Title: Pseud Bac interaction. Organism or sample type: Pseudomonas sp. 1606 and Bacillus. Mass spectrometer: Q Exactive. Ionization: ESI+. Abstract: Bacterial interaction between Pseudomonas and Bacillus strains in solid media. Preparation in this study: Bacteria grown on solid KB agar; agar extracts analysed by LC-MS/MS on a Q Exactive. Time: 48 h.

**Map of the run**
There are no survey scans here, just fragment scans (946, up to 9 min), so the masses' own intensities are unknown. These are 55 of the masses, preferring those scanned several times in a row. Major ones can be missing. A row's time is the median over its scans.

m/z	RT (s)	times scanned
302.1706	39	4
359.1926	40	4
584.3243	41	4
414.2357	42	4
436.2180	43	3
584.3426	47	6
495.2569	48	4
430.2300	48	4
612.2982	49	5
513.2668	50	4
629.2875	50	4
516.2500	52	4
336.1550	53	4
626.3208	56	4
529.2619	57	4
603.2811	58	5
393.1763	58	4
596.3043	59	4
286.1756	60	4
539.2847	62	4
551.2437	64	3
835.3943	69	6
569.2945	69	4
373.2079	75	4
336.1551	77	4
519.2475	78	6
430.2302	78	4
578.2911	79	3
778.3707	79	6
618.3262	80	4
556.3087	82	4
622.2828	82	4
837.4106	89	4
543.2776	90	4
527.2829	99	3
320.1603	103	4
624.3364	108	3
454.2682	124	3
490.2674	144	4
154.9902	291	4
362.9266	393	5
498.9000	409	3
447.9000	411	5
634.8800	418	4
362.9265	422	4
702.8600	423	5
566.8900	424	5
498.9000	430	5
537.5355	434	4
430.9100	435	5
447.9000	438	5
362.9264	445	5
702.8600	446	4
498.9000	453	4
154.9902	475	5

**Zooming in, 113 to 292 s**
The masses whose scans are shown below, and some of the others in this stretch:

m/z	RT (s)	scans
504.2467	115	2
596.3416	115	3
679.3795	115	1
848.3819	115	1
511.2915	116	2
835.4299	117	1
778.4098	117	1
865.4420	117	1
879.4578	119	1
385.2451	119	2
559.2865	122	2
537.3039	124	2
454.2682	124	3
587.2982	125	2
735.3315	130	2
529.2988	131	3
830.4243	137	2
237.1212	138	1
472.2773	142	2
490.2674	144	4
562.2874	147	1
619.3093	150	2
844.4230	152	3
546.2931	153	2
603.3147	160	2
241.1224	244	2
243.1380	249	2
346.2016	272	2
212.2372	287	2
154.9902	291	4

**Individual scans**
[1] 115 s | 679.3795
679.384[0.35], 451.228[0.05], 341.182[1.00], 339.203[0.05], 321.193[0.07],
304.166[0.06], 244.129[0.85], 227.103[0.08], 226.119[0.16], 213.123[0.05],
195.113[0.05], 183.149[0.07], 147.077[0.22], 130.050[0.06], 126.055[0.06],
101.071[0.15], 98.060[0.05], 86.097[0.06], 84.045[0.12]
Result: Ion formula probably C31H51N8O9+.
Fragment ions: 84.045 = C4H6NO+ | 86.097 = C5H12N+ | 98.060 = C5H8NO+ | 101.071 = C4H9N2O+ | 126.055 = C6H8NO2+ | 130.050 = C5H8NO3+ | 147.077 = C5H11N2O3+ | 183.149 = C10H19N2O+ | 195.113 = C10H15N2O2+ | 213.123 = C10H17N2O3+ | 226.119 = C10H16N3O3+ | 227.103 = C10H15N2O4+ | 244.129 = C10H18N3O4+ | 304.166 = C16H22N3O3+ | 321.193 = C16H25N4O3+ | 679.384 = C31H51N8O9+ (precursor)

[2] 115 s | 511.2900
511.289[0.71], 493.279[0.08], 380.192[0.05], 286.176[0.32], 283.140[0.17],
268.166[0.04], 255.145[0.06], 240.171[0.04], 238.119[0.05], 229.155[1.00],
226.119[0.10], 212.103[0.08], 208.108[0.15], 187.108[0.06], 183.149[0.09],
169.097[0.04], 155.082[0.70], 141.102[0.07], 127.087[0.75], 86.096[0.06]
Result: C23H39N6O7+; most likely C23H38N6O7 as [M+H]+. No structure assigned.
Fragment ions: 86.096 = C5H12N+ | 127.087 = C6H11N2O+ | 141.102 = C7H13N2O+ | 155.082 = C7H11N2O2+ | 169.097 = C8H13N2O2+ | 183.149 = C10H19N2O+ | 187.108 = C8H15N2O3+ | 208.108 = C10H14N3O2+ | 212.103 = C9H14N3O3+ | 226.119 = C10H16N3O3+ | 229.155 = C11H21N2O3+ | 238.119 = C11H16N3O3+ | 240.171 = C12H22N3O2+ | 255.145 = C11H19N4O3+ | 268.166 = C13H22N3O3+ | 283.140 = C12H19N4O4+ | 286.176 = C13H24N3O4+ | 380.192 = C17H26N5O5+ (loss of C6H13NO2) | 493.279 = C23H37N6O6+ (loss of H2O) | 511.289 = C23H39N6O7+ (precursor)

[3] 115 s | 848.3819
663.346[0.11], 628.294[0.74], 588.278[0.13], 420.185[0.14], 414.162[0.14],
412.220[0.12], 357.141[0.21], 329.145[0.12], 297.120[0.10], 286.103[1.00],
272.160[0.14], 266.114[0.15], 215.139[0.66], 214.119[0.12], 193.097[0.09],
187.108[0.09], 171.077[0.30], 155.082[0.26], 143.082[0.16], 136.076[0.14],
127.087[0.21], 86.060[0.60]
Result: Low-mass fragments fit 171.077 C7H11N2O3+, 155.082 C7H11N2O2+, 143.082 C6H11N2O2+, 136.076 C8H10NO+, 127.087 C6H11N2O+, 86.060 C4H8NO+. No formula scored well. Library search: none.

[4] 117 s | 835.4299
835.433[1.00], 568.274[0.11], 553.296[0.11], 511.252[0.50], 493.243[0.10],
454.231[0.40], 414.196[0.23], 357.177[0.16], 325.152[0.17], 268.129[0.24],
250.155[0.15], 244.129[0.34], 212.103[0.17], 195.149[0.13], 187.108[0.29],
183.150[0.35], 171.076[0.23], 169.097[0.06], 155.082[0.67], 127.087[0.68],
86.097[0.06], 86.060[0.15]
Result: C37H59N10O12+; most likely C37H58N10O12 as [M+H]+. No structure assigned.
Fragment ions: 86.060 = C4H8NO+ | 86.097 = C5H12N+ | 127.087 = C6H11N2O+ | 155.082 = C7H11N2O2+ | 169.097 = C8H13N2O2+ | 171.076 = C7H11N2O3+ | 183.150 = C10H19N2O+ | 187.108 = C8H15N2O3+ | 195.149 = C11H19N2O+ | 212.103 = C9H14N3O3+ | 244.129 = C10H18N3O4+ | 250.155 = C13H20N3O2+ | 268.129 = C12H18N3O4+ | 835.433 = C37H59N10O12+ (precursor)

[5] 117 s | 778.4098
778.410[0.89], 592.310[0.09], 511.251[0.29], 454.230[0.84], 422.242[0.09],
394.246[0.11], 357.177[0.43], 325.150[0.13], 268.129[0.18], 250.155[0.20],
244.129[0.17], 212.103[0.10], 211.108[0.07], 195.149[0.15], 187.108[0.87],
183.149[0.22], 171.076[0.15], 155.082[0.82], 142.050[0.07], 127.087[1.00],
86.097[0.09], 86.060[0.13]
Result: C35H56N9O11+; most likely C35H55N9O11 as [M+H]+. No structure assigned. Class: Polypeptides.
Fragment ions: 86.060 = C4H8NO+ | 86.097 = C5H12N+ | 127.087 = C6H11N2O+ | 142.050 = C6H8NO3+ | 155.082 = C7H11N2O2+ | 171.076 = C7H11N2O3+ | 183.149 = C10H19N2O+ | 187.108 = C8H15N2O3+ | 195.149 = C11H19N2O+ | 211.108 = C10H15N2O3+ | 212.103 = C9H14N3O3+ | 244.129 = C10H18N3O4+ | 250.155 = C13H20N3O2+ | 268.129 = C12H18N3O4+ | 511.251 = C22H35N6O8+ | 778.410 = C35H56N9O11+ (precursor)
Chance of each structure for C35H55N9O11 [M+H]+: 0.11 CC(C)CC(NC(=O)C1CCCN1C(=O)CN)C(=O)NCC(=O)N1CCCC1C(=O)N1CC(O)CC1C(=O)NCC(=O)N1CCCC1C(=O)NC(C)C(=O)O (in silico) | 0.89 something else

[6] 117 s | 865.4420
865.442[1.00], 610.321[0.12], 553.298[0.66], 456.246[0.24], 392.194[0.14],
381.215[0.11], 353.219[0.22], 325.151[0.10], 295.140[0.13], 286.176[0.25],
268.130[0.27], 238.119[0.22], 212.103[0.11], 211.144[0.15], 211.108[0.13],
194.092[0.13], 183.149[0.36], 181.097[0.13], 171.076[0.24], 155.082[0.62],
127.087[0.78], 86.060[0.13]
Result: Ion formula probably C38H61N10O13+.
Fragment ions: 86.060 = C4H8NO+ | 127.087 = C6H11N2O+ | 155.082 = C7H11N2O2+ | 171.076 = C7H11N2O3+ | 181.097 = C9H13N2O2+ | 183.149 = C10H19N2O+ | 194.092 = C9H12N3O2+ | 211.108 = C10H15N2O3+ | 211.144 = C11H19N2O2+ | 212.103 = C9H14N3O3+ | 238.119 = C11H16N3O3+ | 286.176 = C13H24N3O4+ | 865.442 = C38H61N10O13+ (precursor)

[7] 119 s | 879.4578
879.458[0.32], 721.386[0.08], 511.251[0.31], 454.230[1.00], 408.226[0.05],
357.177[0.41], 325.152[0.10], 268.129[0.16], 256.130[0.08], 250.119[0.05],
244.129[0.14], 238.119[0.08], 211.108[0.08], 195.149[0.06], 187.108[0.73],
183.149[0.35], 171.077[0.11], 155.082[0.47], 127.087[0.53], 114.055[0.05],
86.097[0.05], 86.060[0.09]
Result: Ion formula probably C39H63N10O13+.
Fragment ions: 86.060 = C4H8NO+ | 86.097 = C5H12N+ | 114.055 = C5H8NO2+ | 127.087 = C6H11N2O+ | 155.082 = C7H11N2O2+ | 171.077 = C7H11N2O3+ | 183.149 = C10H19N2O+ | 187.108 = C8H15N2O3+ | 195.149 = C11H19N2O+ | 211.108 = C10H15N2O3+ | 238.119 = C11H16N3O3+ | 244.129 = C10H18N3O4+ | 250.119 = C12H16N3O3+ | 256.130 = C11H18N3O4+ | 268.129 = C12H18N3O4+ | 408.226 = C20H26N9O+ | 879.458 = C39H63N10O13+ (precursor)

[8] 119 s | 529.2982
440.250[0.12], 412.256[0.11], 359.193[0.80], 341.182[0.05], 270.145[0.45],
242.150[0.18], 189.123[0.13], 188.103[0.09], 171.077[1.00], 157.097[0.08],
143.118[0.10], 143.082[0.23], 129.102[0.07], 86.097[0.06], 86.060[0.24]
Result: C23H41N6O8+; most likely C23H40N6O8 as [M+H]+. No structure assigned. Class: Carboxylic acids and derivatives.
Fragment ions: 86.060 = C4H8NO+ | 86.097 = C5H12N+ | 129.102 = C6H13N2O+ | 143.082 = C6H11N2O2+ | 143.118 = C7H15N2O+ | 157.097 = C7H13N2O2+ | 171.077 = C7H11N2O3+ | 188.103 = C7H14N3O3+ | 189.123 = C8H17N2O3+ | 242.150 = C11H20N3O3+ | 270.145 = C12H20N3O4+ | 341.182 = C15H25N4O5+ (loss of C8H16N2O3) | 359.193 = C15H27N4O6+ (loss of C8H14N2O2) | 412.256 = C19H34N5O5+ (loss of C4H7NO3) | 440.250 = C20H34N5O6+ (loss of C3H7NO2)

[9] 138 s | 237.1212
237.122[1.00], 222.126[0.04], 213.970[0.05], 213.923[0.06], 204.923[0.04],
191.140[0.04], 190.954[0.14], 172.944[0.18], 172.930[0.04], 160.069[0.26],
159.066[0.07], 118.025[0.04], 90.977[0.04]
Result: Composition C10H18N2NaO3+; not identified further. Another ion of the same compound would help confirm this.

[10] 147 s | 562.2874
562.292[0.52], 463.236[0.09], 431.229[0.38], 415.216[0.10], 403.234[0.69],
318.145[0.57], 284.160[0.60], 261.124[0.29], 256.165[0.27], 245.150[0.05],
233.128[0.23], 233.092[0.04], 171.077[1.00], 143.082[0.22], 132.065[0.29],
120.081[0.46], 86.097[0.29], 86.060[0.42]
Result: Low-mass fragments fit 171.077 C7H11N2O3+, 143.082 C6H11N2O2+, 132.065 C5H10NO3+, 120.081 C8H10N+, 86.097 C5H12N+, 86.060 C4H8NO+. Commonly read as 120.081 (phenylalanine immonium), 86.097 (leucine or isoleucine immonium), though other structures fit. Candidate ion formulas, none certain: C27H40N5O8+ 0.24. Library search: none.

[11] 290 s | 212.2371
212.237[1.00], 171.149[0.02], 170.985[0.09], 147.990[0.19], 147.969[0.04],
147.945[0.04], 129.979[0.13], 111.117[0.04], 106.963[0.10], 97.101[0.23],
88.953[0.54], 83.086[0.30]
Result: Composition C14H30N+; not identified further.

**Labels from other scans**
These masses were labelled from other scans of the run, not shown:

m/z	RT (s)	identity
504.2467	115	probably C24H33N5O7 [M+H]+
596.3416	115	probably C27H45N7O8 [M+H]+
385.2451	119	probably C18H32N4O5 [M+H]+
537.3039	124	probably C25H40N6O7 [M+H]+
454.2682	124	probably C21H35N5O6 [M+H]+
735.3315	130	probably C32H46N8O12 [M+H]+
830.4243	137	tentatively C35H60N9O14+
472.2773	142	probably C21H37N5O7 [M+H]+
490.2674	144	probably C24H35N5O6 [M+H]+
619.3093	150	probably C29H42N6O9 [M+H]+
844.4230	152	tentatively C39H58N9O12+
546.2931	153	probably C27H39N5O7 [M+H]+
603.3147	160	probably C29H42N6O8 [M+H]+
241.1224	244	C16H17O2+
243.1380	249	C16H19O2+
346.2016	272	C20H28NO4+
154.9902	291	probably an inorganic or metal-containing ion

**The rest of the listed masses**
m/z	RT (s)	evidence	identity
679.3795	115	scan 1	tentatively C31H51N8O9+
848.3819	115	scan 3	unknown
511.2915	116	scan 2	probably C23H38N6O7 [M+H]+
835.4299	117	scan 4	probably C37H58N10O12 [M+H]+
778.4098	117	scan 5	probably C35H55N9O11 [M+H]+
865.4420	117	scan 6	tentatively C38H61N10O13+
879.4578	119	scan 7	tentatively C39H63N10O13+
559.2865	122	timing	probably [M+Na]+ of the molecule that gives 537.3039 (C25H40N6O7)
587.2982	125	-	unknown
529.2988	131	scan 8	probably C23H40N6O8 [M+H]+
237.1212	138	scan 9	probably C10H18N2NaO3+
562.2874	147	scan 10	unknown
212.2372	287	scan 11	probably C14H30N+

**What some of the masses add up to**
- At 124 s, 2 masses probably come from one molecule, C25H40N6O7: 537.3039 [M+H]+ and 559.2865 [M+Na]+.